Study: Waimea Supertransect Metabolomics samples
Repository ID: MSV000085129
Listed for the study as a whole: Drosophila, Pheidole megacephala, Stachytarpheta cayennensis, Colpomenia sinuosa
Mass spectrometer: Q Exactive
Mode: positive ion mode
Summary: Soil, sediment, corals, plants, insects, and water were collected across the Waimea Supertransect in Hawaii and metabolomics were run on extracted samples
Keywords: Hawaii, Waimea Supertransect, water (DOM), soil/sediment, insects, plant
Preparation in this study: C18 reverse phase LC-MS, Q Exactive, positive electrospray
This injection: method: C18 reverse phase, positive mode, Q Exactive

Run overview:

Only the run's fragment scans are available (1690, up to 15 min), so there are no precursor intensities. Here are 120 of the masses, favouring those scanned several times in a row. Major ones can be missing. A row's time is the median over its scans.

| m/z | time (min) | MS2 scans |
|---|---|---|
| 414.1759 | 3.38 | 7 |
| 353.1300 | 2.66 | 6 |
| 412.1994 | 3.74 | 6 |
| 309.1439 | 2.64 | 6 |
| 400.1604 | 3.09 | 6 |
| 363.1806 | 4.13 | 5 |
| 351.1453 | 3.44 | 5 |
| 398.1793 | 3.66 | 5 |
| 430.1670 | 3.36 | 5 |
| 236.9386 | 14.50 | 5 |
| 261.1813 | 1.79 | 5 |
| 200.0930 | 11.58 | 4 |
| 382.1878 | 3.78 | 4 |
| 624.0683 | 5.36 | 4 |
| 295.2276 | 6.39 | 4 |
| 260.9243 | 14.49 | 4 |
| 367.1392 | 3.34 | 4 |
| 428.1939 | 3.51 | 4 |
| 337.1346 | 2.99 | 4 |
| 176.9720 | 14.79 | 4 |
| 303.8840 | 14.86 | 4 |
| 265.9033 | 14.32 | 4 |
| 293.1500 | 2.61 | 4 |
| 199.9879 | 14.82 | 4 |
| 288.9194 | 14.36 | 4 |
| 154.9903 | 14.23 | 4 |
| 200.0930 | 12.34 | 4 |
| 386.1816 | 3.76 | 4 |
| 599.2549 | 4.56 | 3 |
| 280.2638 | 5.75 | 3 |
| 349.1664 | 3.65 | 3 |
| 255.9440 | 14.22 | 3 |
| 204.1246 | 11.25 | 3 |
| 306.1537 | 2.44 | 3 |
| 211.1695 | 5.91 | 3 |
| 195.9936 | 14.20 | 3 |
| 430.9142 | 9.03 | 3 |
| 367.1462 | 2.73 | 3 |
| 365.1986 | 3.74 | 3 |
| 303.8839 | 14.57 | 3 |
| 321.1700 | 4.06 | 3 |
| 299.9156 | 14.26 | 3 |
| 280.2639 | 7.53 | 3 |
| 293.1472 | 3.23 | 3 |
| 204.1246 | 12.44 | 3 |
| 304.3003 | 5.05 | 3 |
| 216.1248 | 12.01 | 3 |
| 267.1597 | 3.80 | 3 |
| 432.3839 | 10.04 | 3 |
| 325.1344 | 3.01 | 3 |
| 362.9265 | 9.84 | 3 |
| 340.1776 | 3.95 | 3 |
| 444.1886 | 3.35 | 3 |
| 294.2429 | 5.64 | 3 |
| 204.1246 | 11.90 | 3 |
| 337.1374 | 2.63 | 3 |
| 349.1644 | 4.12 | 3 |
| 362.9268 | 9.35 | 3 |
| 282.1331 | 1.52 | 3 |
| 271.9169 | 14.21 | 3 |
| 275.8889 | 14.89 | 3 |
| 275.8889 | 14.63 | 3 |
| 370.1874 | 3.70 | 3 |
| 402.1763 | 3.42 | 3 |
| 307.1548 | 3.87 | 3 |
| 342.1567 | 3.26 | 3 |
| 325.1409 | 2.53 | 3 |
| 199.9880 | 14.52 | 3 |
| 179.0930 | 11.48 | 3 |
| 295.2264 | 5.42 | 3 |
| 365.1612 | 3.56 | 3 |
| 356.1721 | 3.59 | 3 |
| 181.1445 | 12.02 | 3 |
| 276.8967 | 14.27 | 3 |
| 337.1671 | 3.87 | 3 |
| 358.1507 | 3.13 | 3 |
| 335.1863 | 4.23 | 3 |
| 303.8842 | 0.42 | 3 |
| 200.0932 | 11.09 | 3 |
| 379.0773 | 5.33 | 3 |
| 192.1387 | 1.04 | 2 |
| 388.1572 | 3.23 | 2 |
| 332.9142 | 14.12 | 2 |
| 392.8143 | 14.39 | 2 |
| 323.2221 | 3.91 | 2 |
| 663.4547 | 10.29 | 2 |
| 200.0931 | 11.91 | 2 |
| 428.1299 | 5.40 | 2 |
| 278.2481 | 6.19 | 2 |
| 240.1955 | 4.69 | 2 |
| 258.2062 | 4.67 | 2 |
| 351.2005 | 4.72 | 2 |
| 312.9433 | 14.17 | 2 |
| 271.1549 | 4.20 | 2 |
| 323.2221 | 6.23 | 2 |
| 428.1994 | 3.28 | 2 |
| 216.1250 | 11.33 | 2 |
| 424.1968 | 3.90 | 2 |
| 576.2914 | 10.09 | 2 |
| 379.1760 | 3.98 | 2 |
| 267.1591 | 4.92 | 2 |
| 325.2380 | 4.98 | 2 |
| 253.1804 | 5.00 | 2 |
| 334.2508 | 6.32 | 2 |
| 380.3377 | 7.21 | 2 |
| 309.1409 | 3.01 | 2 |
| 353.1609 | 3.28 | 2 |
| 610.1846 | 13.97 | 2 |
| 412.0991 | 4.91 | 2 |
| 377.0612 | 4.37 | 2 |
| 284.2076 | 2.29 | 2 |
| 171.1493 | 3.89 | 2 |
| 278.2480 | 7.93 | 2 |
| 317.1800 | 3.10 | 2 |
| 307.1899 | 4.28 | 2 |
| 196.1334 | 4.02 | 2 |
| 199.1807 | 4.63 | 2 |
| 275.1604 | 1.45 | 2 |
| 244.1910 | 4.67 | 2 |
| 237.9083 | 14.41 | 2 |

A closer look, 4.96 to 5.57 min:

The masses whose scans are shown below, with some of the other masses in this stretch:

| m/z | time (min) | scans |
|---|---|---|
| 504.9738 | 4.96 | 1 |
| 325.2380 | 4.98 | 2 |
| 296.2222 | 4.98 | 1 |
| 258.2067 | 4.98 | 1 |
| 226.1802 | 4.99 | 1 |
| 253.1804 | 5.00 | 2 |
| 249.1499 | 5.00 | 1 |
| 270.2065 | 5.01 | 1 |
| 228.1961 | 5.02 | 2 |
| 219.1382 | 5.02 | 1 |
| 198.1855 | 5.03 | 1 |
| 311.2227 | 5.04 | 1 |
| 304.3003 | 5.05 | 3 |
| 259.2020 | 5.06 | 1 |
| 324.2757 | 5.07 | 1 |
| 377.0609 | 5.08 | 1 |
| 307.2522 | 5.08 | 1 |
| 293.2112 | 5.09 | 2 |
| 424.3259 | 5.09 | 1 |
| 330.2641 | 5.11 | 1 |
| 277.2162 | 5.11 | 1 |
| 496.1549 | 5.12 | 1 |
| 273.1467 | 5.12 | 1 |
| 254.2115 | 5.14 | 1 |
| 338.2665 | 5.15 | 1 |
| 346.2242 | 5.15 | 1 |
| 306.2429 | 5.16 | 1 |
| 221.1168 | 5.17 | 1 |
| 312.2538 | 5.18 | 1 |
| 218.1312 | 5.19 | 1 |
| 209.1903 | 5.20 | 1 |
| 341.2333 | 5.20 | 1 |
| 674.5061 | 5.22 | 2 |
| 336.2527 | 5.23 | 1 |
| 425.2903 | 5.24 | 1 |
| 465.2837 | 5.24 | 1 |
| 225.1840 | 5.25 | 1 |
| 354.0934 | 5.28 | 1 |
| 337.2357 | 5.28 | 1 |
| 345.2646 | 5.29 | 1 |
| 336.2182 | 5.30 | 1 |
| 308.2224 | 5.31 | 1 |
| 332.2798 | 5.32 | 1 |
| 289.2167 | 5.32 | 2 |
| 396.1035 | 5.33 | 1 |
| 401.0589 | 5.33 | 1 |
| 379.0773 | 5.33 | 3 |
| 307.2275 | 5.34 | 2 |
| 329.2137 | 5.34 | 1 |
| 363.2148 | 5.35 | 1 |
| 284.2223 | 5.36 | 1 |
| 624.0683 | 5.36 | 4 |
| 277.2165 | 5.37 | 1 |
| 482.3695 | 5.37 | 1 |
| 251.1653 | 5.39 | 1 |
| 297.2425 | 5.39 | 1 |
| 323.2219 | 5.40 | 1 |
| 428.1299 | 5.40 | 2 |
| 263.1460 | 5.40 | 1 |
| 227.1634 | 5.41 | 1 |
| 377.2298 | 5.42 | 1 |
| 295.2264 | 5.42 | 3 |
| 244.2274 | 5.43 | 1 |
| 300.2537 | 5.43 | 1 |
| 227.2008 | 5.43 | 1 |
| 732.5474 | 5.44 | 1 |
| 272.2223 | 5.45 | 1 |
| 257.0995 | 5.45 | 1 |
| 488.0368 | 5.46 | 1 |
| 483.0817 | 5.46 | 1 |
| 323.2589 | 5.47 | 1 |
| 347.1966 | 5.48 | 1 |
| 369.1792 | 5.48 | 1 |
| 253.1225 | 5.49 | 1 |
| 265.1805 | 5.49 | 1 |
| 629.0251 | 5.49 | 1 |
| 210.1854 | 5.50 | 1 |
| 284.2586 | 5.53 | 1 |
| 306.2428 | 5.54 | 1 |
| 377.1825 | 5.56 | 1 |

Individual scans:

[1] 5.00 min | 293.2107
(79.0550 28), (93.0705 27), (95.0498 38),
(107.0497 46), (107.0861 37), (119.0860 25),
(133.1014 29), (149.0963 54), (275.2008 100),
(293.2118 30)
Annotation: The ion is C18H29O3+. Confidence 1.00.
Annotated peaks:
m/z 79.0550 C6H7+
m/z 93.0705 C7H9+
m/z 95.0498 C6H7O+
m/z 107.0497 C7H7O+
m/z 107.0861 C8H11+
m/z 119.0860 C9H11+
m/z 133.1014 C10H13+
m/z 149.0963 C10H13O+
m/z 275.2008 C18H27O2+
m/z 293.2118 C18H29O3+ precursor

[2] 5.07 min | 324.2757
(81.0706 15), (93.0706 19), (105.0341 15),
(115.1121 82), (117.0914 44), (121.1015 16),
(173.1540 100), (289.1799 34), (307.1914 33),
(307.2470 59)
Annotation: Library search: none. No confident formula. By mass alone: 121.1015 C9H13+, 117.0914 C6H13O2+, 115.1121 C7H15O+, 93.0706 C7H9+, 81.0706 C6H9+.

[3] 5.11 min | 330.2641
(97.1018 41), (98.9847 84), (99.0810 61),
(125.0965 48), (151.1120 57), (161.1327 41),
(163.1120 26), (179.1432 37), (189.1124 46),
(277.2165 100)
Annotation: Ion C18H36NO4+, likely [M+NH4]+ of C18H32O4; structure open. Confidence 0.94.
Annotated peaks:
m/z 97.1018 C7H13+
m/z 99.0810 C6H11O+
m/z 125.0965 C8H13O+
m/z 151.1120 C10H15O+
m/z 161.1327 C12H17+
m/z 163.1120 C11H15O+
m/z 179.1432 C12H19O+
m/z 189.1124 C9H17O4+
m/z 277.2165 C18H29O2+

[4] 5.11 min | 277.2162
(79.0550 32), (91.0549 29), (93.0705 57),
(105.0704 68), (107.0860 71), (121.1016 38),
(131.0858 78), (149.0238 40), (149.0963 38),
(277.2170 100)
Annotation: Comes out with scan 3, and the two masses fit one molecule, C18H32O4, as [M+NH4]+ there and [M+H-2H2O]+ here. That would make the ion C18H29O2+.
Annotated peaks:
m/z 79.0550 C6H7+
m/z 91.0549 C7H7+
m/z 93.0705 C7H9+
m/z 105.0704 C8H9+
m/z 107.0860 C8H11+
m/z 121.1016 C9H13+
m/z 131.0858 C10H11+
m/z 149.0963 C10H13O+
m/z 277.2170 C18H29O2+ precursor

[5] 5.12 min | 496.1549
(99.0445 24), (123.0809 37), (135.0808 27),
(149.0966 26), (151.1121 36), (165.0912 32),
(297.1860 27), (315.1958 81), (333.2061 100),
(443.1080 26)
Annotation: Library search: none. No confident formula. By mass alone: 149.0966 C10H13O+, 123.0809 C8H11O+, 99.0445 C5H7O2+.

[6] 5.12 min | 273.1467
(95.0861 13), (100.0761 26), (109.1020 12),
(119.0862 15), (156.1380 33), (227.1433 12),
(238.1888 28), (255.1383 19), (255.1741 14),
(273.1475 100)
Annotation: Tentative composition C15H22NaO3+.

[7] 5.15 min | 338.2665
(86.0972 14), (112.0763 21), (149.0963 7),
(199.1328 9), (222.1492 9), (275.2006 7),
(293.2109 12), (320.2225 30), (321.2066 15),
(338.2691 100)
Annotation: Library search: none. No confident formula. By mass alone: 112.0763 C6H10NO+, 86.0972 C5H12N+. Often a marker: 86.0972 (leucine or isoleucine immonium); isomers are possible.

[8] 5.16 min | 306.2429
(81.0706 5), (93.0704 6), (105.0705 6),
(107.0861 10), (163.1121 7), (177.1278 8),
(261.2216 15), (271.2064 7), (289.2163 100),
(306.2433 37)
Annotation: The ion is C19H32NO2+. Confidence 0.97.
Annotated peaks:
m/z 81.0706 C6H9+
m/z 93.0704 C7H9+
m/z 105.0705 C8H9+
m/z 107.0861 C8H11+
m/z 163.1121 C11H15O+
m/z 177.1278 C12H17O+
m/z 261.2216 C18H29O+
m/z 271.2064 C19H27O+
m/z 289.2163 C19H29O2+
m/z 306.2433 C19H32NO2+ precursor

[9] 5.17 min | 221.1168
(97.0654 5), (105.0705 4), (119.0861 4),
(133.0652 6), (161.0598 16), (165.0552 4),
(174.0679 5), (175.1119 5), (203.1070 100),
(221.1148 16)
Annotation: Ion C13H17O3+, likely [M+H]+ of C13H16O3; structure open. Confidence 0.92.
Annotated peaks:
m/z 97.0654 C6H9O+
m/z 105.0705 C8H9+
m/z 133.0652 C9H9O+
m/z 161.0598 C10H9O2+
m/z 175.1119 C12H15O+
m/z 203.1070 C13H15O2+

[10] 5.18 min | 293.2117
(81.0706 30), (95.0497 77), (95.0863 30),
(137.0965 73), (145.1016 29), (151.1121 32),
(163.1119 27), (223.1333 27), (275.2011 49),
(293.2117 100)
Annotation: The ion is C18H29O3+. Confidence 1.00.
Annotated peaks:
m/z 81.0706 C6H9+
m/z 95.0497 C6H7O+
m/z 95.0863 C7H11+
m/z 137.0965 C9H13O+
m/z 145.1016 C11H13+
m/z 151.1121 C10H15O+
m/z 163.1119 C11H15O+
m/z 223.1333 C13H19O3+
m/z 275.2011 C18H27O2+
m/z 293.2117 C18H29O3+ precursor

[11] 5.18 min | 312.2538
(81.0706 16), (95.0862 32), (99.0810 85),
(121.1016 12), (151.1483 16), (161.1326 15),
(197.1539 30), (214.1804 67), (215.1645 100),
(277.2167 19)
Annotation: The ion is C18H34NO3+. Confidence 0.99.
Annotated peaks:
m/z 81.0706 C6H9+
m/z 95.0862 C7H11+
m/z 99.0810 C6H11O+
m/z 121.1016 C9H13+
m/z 151.1483 C11H19+
m/z 161.1326 C12H17+
m/z 197.1539 C12H21O2+
m/z 214.1804 C12H24NO2+
m/z 215.1645 C12H23O3+
m/z 277.2167 C18H29O2+

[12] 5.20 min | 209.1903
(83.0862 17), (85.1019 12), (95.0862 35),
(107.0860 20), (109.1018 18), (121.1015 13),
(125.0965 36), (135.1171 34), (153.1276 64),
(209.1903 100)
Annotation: The ion is C14H25O+. Confidence 1.00.
Annotated peaks:
m/z 83.0862 C6H11+
m/z 85.1019 C6H13+
m/z 95.0862 C7H11+
m/z 107.0860 C8H11+
m/z 109.1018 C8H13+
m/z 121.1015 C9H13+
m/z 125.0965 C8H13O+
m/z 135.1171 C10H15+
m/z 153.1276 C10H17O+
m/z 209.1903 C14H25O+ precursor

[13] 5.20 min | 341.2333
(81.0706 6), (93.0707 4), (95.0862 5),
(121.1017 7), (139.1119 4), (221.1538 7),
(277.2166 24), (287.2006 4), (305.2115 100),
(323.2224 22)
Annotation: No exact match. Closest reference: FA 18:2;O3 ([M+H-H2O]+ 311.2217), shifted by +30.0106 (+CH2O). That gives C19H33O5+. The scaffold is a hypothesis.
Annotated peaks:
m/z 81.0706 C6H9+
m/z 93.0707 C7H9+
m/z 95.0862 C7H11+
m/z 121.1017 C9H13+
m/z 139.1119 C9H15O+
m/z 287.2006 C19H27O2+
m/z 305.2115 C19H29O3+
m/z 323.2224 C19H31O4+

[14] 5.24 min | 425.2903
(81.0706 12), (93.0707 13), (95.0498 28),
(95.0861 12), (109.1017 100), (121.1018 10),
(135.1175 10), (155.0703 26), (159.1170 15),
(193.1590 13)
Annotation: Ion C24H41O6+, likely [M+H]+ of C24H40O6; structure open. Confidence 0.95.
Annotated peaks:
m/z 81.0706 C6H9+
m/z 93.0707 C7H9+
m/z 95.0498 C6H7O+
m/z 95.0861 C7H11+
m/z 109.1017 C8H13+
m/z 121.1018 C9H13+
m/z 135.1175 C10H15+
m/z 155.0703 C8H11O3+
m/z 159.1170 C12H15+
m/z 193.1590 C13H21O+

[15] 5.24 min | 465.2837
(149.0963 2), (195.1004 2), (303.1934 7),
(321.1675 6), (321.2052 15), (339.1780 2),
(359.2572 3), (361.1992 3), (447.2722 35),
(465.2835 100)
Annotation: Ion C24H42NaO7+, likely [M+Na]+ of C24H42O7; structure open. Confidence 0.97.
Annotated peaks:
m/z 149.0963 C10H13O+
m/z 195.1004 C9H16NaO3+
m/z 303.1934 C17H28NaO3+
m/z 321.1675 C16H26NaO5+
m/z 321.2052 C17H30NaO4+
m/z 339.1780 C16H28NaO6+
m/z 359.2572 C21H36NaO3+
m/z 361.1992 C19H30NaO5+
m/z 447.2722 C24H40NaO6+
m/z 465.2835 C24H42NaO7+ precursor

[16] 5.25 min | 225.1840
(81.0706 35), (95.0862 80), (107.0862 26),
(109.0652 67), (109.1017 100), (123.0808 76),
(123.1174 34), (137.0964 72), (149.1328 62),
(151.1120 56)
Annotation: The ion is C14H25O2+. Confidence 1.00.
Annotated peaks:
m/z 81.0706 C6H9+
m/z 95.0862 C7H11+
m/z 107.0862 C8H11+
m/z 109.0652 C7H9O+
m/z 109.1017 C8H13+
m/z 123.0808 C8H11O+
m/z 123.1174 C9H15+
m/z 137.0964 C9H13O+
m/z 149.1328 C11H17+
m/z 151.1120 C10H15O+

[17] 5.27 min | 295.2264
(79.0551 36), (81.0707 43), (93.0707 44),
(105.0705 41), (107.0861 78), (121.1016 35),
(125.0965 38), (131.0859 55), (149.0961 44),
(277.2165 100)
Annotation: The ion is C18H31O3+. Confidence 1.00.
Annotated peaks:
m/z 79.0551 C6H7+
m/z 81.0707 C6H9+
m/z 93.0707 C7H9+
m/z 105.0705 C8H9+
m/z 107.0861 C8H11+
m/z 121.1016 C9H13+
m/z 125.0965 C8H13O+
m/z 131.0859 C10H11+
m/z 149.0961 C10H13O+
m/z 277.2165 C18H29O2+

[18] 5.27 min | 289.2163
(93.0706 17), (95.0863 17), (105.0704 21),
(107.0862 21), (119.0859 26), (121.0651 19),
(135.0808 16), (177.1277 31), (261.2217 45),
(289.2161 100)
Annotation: The ion is C19H29O2+. Confidence 1.00.
Annotated peaks:
m/z 93.0706 C7H9+
m/z 95.0863 C7H11+
m/z 105.0704 C8H9+
m/z 107.0862 C8H11+
m/z 119.0859 C9H11+
m/z 121.0651 C8H9O+
m/z 135.0808 C9H11O+
m/z 177.1277 C12H17O+
m/z 261.2217 C18H29O+
m/z 289.2161 C19H29O2+ precursor

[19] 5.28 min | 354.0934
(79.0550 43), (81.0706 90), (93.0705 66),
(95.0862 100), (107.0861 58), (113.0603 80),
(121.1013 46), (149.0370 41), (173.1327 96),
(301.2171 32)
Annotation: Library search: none. Tentative formulas, best first: C15H17FN3O4S+, score 0.87; C17H21ClNO3S+, score 0.10. If right, neutral C15H16FN3O4S, [M+H]+. Assuming C15H17FN3O4S+: fragments: 173.1327 C13H17+, 149.0370 C4H6FN2O3+, 121.1013 C9H13+, 113.0603 C6H9O2+, 107.0861 C8H11+, 95.0862 C7H11+, 81.0706 C6H9+.

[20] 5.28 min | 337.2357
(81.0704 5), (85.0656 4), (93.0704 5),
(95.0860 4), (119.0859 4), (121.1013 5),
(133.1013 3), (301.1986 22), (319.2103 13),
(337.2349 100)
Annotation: The ion is C18H34NaO4+. This ion alone may not settle the call. Confidence 0.96.
Annotated peaks:
m/z 81.0704 C6H9+
m/z 85.0656 C5H9O+
m/z 93.0704 C7H9+
m/z 95.0860 C7H11+
m/z 119.0859 C9H11+
m/z 121.1013 C9H13+
m/z 133.1013 C10H13+
m/z 337.2349 C18H34NaO4+ precursor

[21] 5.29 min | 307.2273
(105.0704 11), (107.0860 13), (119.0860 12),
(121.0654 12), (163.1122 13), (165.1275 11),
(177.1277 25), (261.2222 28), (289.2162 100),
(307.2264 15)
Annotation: The ion is C19H31O3+. Confidence 1.00.
Annotated peaks:
m/z 105.0704 C8H9+
m/z 107.0860 C8H11+
m/z 119.0860 C9H11+
m/z 121.0654 C8H9O+
m/z 163.1122 C11H15O+
m/z 165.1275 C11H17O+
m/z 177.1277 C12H17O+
m/z 261.2222 C18H29O+
m/z 289.2162 C19H29O2+
m/z 307.2264 C19H31O3+ precursor

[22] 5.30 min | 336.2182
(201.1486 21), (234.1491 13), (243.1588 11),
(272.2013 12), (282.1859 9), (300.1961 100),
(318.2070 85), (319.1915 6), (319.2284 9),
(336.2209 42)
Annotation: The ion is C19H30NO4+. Confidence 0.99.
Annotated peaks:
m/z 201.1486 C11H21O3+
m/z 234.1491 C14H20NO2+
m/z 272.2013 C18H26NO+
m/z 282.1859 C19H24NO+
m/z 300.1961 C19H26NO2+
m/z 318.2070 C19H28NO3+
m/z 319.1915 C19H27O4+
m/z 336.2209 C19H30NO4+ precursor

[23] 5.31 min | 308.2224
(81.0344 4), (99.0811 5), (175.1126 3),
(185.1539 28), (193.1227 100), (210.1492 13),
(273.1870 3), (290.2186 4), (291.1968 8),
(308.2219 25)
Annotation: The ion is C18H30NO3+. Confidence 0.97.
Annotated peaks:
m/z 99.0811 C6H11O+
m/z 185.1539 C11H21O2+
m/z 193.1227 C12H17O2+
m/z 210.1492 C12H20NO2+
m/z 291.1968 C18H27O3+
m/z 308.2219 C18H30NO3+ precursor

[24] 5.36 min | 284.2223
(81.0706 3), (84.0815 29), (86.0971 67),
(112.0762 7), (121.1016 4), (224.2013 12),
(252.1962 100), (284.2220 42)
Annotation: The ion is C16H30NO3+. Confidence 1.00.
Annotated peaks:
m/z 84.0815 C5H10N+
m/z 86.0971 C5H12N+
m/z 112.0762 C6H10NO+
m/z 224.2013 C14H26NO+
m/z 252.1962 C15H26NO2+
m/z 284.2220 C16H30NO3+ precursor

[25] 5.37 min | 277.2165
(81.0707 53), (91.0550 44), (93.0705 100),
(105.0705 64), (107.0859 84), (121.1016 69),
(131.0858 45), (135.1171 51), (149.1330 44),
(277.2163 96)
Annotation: The ion is C18H29O2+. Confidence 1.00.
Annotated peaks:
m/z 81.0707 C6H9+
m/z 91.0550 C7H7+
m/z 93.0705 C7H9+
m/z 105.0705 C8H9+
m/z 107.0859 C8H11+
m/z 121.1016 C9H13+
m/z 131.0858 C10H11+
m/z 135.1171 C10H15+
m/z 149.1330 C11H17+
m/z 277.2163 C18H29O2+ precursor

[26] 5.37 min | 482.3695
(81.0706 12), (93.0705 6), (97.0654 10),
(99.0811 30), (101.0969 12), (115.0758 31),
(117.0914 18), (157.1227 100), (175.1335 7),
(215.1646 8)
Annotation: Ion C24H52NO8+, likely [M+NH4]+ of C24H48O8; structure open. Confidence 0.97.
Annotated peaks:
m/z 81.0706 C6H9+
m/z 93.0705 C7H9+
m/z 97.0654 C6H9O+
m/z 99.0811 C6H11O+
m/z 101.0969 C6H13O+
m/z 115.0758 C6H11O2+
m/z 117.0914 C6H13O2+
m/z 157.1227 C9H17O2+
m/z 175.1335 C9H19O3+
m/z 215.1646 C12H23O3+
Candidates for C24H48O8 [M+NH4]+, with the chance of each:
C=CCOCC(C)OCC(C)OCC(C)OCC(C)OCC(C)OCC(C)OCC(C)O (in silico) (0.16)
1,5,9,13,17,21,25,29-octaoxacyclodotriacontane, C1COCCCOCCCOCCCOCCCOCCCOCCCOCCCOC1 (0.05)
CCC(C)(C)C(=O)OCCCOCCCOCCCOCCCOCCCOCCCO (0.05)
something else (0.74)

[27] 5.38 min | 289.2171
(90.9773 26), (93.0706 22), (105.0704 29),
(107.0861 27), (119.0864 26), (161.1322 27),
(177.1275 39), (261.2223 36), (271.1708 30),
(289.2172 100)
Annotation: The ion is C19H29O2+. Confidence 1.00.
Annotated peaks:
m/z 93.0706 C7H9+
m/z 105.0704 C8H9+
m/z 107.0861 C8H11+
m/z 119.0864 C9H11+
m/z 177.1275 C12H17O+
m/z 261.2223 C18H29O+
m/z 289.2172 C19H29O2+ precursor

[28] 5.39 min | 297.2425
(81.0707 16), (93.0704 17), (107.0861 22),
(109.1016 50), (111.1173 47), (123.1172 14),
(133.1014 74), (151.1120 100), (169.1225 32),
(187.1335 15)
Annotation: The ion is C18H33O3+. Confidence 0.97.
Annotated peaks:
m/z 81.0707 C6H9+
m/z 93.0704 C7H9+
m/z 107.0861 C8H11+
m/z 109.1016 C8H13+
m/z 111.1173 C8H15+
m/z 123.1172 C9H15+
m/z 133.1014 C10H13+
m/z 151.1120 C10H15O+
m/z 169.1225 C10H17O2+
m/z 187.1335 C10H19O3+

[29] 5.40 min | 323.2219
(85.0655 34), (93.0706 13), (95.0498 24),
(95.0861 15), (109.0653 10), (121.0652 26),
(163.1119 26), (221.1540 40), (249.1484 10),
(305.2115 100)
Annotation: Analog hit: FA 18:2;O3 | [M+H-2H2O]+ | delta +30.0106 | +CH2O. That gives C19H31O4+. The scaffold is a hypothesis.
Annotated peaks:
m/z 85.0655 C5H9O+
m/z 93.0706 C7H9+
m/z 95.0498 C6H7O+
m/z 95.0861 C7H11+
m/z 109.0653 C7H9O+
m/z 121.0652 C8H9O+
m/z 163.1119 C11H15O+
m/z 305.2115 C19H29O3+

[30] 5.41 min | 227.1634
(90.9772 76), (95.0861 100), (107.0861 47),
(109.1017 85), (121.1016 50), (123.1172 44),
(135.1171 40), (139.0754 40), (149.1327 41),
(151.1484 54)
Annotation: Tentative composition C13H23O3+. Confidence 0.85.
Annotated peaks:
m/z 95.0861 C7H11+
m/z 107.0861 C8H11+
m/z 109.1017 C8H13+
m/z 121.1016 C9H13+
m/z 123.1172 C9H15+
m/z 135.1171 C10H15+
m/z 139.0754 C8H11O2+
m/z 149.1327 C11H17+
m/z 151.1484 C11H19+

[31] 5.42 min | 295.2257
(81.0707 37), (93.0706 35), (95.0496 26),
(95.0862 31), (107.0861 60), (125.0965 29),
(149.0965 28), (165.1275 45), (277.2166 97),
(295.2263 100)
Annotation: Tentative: FA 18:3;O (C18H30O3, [M+H]+). Class: fatty acid.
Annotated peaks:
m/z 81.0707 C6H9+
m/z 93.0706 C7H9+
m/z 95.0496 C6H7O+
m/z 95.0862 C7H11+
m/z 107.0861 C8H11+
m/z 125.0965 C8H13O+
m/z 165.1275 C11H17O+
m/z 277.2166 C18H29O2+
m/z 295.2263 C18H31O3+ precursor

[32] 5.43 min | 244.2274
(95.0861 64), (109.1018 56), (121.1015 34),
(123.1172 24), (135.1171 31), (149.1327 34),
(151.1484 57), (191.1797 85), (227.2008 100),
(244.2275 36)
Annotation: The ion is C14H30NO2+. Confidence 1.00.
Annotated peaks:
m/z 95.0861 C7H11+
m/z 109.1018 C8H13+
m/z 121.1015 C9H13+
m/z 123.1172 C9H15+
m/z 149.1327 C11H17+
m/z 151.1484 C11H19+
m/z 191.1797 C14H23+
m/z 227.2008 C14H27O2+
m/z 244.2275 C14H30NO2+ precursor

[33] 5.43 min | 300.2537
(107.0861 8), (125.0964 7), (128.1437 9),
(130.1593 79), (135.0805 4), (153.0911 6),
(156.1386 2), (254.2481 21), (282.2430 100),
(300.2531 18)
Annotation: Ion C17H34NO3+, likely [M+H]+ of C17H33NO3; structure open. Confidence 0.98. Class: Fatty Acyls.
Annotated peaks:
m/z 107.0861 C8H11+
m/z 125.0964 C8H13O+
m/z 128.1437 C8H18N+
m/z 130.1593 C8H20N+
m/z 153.0911 C9H13O2+
m/z 254.2481 C16H32NO+
m/z 282.2430 C17H32NO2+
m/z 300.2531 C17H34NO3+ precursor
Candidates for C17H33NO3 [M+H]+, with the chance of each:
9-(octylamino)-9-oxononanoic acid, CCCCCCCCNC(=O)CCCCCCCC(=O)O (0.30)
CCCCN(CCCC)C(=O)CCCCCCCC(=O)O (in silico) (0.09)
something else (0.61)

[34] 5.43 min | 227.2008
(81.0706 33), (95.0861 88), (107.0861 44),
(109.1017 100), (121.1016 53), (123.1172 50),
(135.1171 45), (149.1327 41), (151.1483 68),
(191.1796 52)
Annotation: The ion is C14H27O2+. Confidence 1.00.
Annotated peaks:
m/z 81.0706 C6H9+
m/z 95.0861 C7H11+
m/z 107.0861 C8H11+
m/z 109.1017 C8H13+
m/z 121.1016 C9H13+
m/z 123.1172 C9H15+
m/z 149.1327 C11H17+
m/z 151.1483 C11H19+
m/z 191.1796 C14H23+

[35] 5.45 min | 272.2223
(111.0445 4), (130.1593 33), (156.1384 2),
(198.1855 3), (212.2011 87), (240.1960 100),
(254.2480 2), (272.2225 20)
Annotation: The ion is C15H30NO3+. Confidence 1.00. Class: Fatty Acyls.
Annotated peaks:
m/z 111.0445 C6H7O2+
m/z 130.1593 C8H20N+
m/z 212.2011 C13H26NO+
m/z 240.1960 C14H26NO2+
m/z 272.2225 C15H30NO3+ precursor

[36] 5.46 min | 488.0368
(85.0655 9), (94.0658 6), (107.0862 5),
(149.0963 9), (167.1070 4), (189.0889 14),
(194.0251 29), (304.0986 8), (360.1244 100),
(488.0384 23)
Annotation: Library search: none. No confident formula. By mass alone: 94.0658 C6H8N+, 85.0655 C5H9O+.

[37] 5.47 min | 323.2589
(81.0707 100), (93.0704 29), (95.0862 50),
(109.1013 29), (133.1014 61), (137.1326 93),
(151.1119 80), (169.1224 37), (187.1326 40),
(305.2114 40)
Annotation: Ion C20H35O3+, likely [M+H]+ of C20H34O3; structure open. Confidence 0.74. Class: Prenol lipids.
Annotated peaks:
m/z 81.0707 C6H9+
m/z 93.0704 C7H9+
m/z 95.0862 C7H11+
m/z 109.1013 C8H13+
m/z 133.1014 C10H13+
m/z 137.1326 C10H17+
m/z 151.1119 C10H15O+
m/z 169.1224 C10H17O2+

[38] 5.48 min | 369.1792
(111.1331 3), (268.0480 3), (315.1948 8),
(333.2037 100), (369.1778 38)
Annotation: Ion C18H31ClNaO4+, likely [M+Na]+ of C18H31ClO4; structure open. A better scan would help confirm this. Confidence 0.79.
Annotated peaks:
m/z 333.2037 C18H30NaO4+
m/z 369.1778 C18H31ClNaO4+ precursor

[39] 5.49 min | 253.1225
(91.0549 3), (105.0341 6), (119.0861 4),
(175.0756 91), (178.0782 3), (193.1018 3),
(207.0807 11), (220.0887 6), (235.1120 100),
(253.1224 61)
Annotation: Ion C17H17O2+, likely [M+H]+ of C17H16O2; structure open. Confidence 0.99.
Annotated peaks:
m/z 105.0341 C7H5O+
m/z 175.0756 C11H11O2+
m/z 207.0807 C15H11O+
m/z 235.1120 C17H15O+
m/z 253.1224 C17H17O2+ precursor

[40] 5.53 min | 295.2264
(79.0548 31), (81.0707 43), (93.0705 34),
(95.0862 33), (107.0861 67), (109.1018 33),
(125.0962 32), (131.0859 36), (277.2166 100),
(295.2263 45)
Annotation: The ion is C18H31O3+. Confidence 1.00.
Annotated peaks:
m/z 79.0548 C6H7+
m/z 81.0707 C6H9+
m/z 93.0705 C7H9+
m/z 95.0862 C7H11+
m/z 107.0861 C8H11+
m/z 109.1018 C8H13+
m/z 125.0962 C8H13O+
m/z 131.0859 C10H11+
m/z 277.2166 C18H29O2+
m/z 295.2263 C18H31O3+ precursor

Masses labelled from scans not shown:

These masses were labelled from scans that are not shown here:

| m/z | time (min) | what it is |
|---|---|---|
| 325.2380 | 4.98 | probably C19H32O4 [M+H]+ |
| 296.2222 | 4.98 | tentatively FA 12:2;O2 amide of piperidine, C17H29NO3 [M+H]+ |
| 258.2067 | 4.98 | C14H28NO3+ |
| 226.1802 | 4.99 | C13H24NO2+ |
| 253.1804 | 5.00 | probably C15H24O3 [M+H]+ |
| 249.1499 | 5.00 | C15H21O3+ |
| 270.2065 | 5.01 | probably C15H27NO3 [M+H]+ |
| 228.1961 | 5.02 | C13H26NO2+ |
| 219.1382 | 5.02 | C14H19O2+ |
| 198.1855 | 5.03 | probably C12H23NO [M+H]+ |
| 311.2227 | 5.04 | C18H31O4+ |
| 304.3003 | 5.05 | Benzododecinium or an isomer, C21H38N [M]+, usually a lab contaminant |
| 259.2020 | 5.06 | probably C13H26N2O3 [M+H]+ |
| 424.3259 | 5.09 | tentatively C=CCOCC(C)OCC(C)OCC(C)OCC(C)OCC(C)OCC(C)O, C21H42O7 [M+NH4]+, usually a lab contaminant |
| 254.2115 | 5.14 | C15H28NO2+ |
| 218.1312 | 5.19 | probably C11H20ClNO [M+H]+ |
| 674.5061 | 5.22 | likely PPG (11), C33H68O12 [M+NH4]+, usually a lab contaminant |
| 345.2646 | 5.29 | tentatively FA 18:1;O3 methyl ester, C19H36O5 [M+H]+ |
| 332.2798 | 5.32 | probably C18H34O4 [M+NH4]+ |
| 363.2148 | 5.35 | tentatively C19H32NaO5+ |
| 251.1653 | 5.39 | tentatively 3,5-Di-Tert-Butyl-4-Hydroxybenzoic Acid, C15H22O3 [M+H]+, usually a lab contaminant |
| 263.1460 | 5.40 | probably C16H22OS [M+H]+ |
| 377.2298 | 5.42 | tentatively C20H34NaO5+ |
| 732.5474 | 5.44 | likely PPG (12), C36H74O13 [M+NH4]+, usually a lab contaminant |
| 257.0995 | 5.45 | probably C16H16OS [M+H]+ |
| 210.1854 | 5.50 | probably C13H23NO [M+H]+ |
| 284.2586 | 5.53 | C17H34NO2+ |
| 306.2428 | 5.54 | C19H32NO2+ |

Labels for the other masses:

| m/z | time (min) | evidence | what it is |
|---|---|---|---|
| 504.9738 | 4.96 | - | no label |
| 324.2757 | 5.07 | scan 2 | no label |
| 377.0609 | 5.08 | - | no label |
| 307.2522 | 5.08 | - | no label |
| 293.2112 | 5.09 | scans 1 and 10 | C18H29O3+ |
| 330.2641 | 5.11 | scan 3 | probably C18H32O4 [M+NH4]+ |
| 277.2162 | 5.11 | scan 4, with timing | probably [M+H-2H2O]+ of the molecule that gives 330.2641 (C18H32O4) |
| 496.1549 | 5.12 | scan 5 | no label |
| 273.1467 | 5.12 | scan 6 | tentatively C15H22NaO3+ |
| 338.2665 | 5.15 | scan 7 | no label |
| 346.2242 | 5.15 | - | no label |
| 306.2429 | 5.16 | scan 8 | C19H32NO2+ |
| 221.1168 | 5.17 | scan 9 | probably C13H16O3 [M+H]+ |
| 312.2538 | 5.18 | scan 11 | C18H34NO3+ |
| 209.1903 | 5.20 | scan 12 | C14H25O+ |
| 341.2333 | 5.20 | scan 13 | C19H33O5+ |
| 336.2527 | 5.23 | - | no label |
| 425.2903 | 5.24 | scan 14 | probably C24H40O6 [M+H]+ |
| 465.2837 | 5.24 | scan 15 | probably C24H42O7 [M+Na]+ |
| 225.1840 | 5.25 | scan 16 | C14H25O2+ |
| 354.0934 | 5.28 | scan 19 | no label |
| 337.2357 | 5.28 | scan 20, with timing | probably [M+Na]+ of the molecule that gives 332.2798 (C18H34O4) |
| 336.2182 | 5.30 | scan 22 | C19H30NO4+ |
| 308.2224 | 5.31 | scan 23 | C18H30NO3+ |
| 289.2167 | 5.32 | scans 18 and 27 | C19H29O2+ |
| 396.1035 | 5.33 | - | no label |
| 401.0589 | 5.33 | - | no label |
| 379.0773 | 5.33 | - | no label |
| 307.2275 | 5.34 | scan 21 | C19H31O3+ |
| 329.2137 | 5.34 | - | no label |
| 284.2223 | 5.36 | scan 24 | C16H30NO3+ |
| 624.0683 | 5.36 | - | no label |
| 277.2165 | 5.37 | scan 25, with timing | probably [M+H-H2O]+ of the molecule that gives 295.2264 (tentatively FA 18:3;O or an isomer) |
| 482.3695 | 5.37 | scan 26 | probably C24H48O8 [M+NH4]+ |
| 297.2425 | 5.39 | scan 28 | C18H33O3+ |
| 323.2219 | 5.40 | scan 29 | C19H31O4+ |
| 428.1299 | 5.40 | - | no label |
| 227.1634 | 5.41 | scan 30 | tentatively C13H23O3+ |
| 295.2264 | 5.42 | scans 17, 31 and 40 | tentatively FA 18:3;O or an isomer, C18H30O3 [M+H]+ |
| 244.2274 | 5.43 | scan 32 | C14H30NO2+ |
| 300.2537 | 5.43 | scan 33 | probably C17H33NO3 [M+H]+ |
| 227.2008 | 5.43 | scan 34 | C14H27O2+ |
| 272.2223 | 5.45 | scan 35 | C15H30NO3+ |
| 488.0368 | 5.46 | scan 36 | no label |
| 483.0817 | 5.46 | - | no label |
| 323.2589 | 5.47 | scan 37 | probably C20H34O3 [M+H]+ |
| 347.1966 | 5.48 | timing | probably [M+H]+ of the molecule that gives 369.1792 (C18H31ClO4) |
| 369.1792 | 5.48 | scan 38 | probably C18H31ClO4 [M+Na]+ |
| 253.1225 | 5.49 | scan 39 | probably C17H16O2 [M+H]+ |
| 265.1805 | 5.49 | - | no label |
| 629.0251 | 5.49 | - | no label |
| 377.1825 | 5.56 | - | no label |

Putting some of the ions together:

- At 5.11 min, 2 masses probably come from one molecule, C18H32O4: 330.2641 [M+NH4]+ and 277.2162 [M+H-2H2O]+.
- At 5.32 min, 2 masses probably come from one molecule, C18H34O4: 332.2798 [M+NH4]+ and 337.2357 [M+Na]+.
- At 5.42 min, 2 masses probably come from one molecule, tentatively FA 18:3;O or an isomer (C18H30O3): 295.2264 [M+H]+ and 277.2165 [M+H-H2O]+.
- At 5.48 min, 2 masses probably come from one molecule, C18H31ClO4: 369.1792 [M+Na]+ and 347.1966 [M+H]+.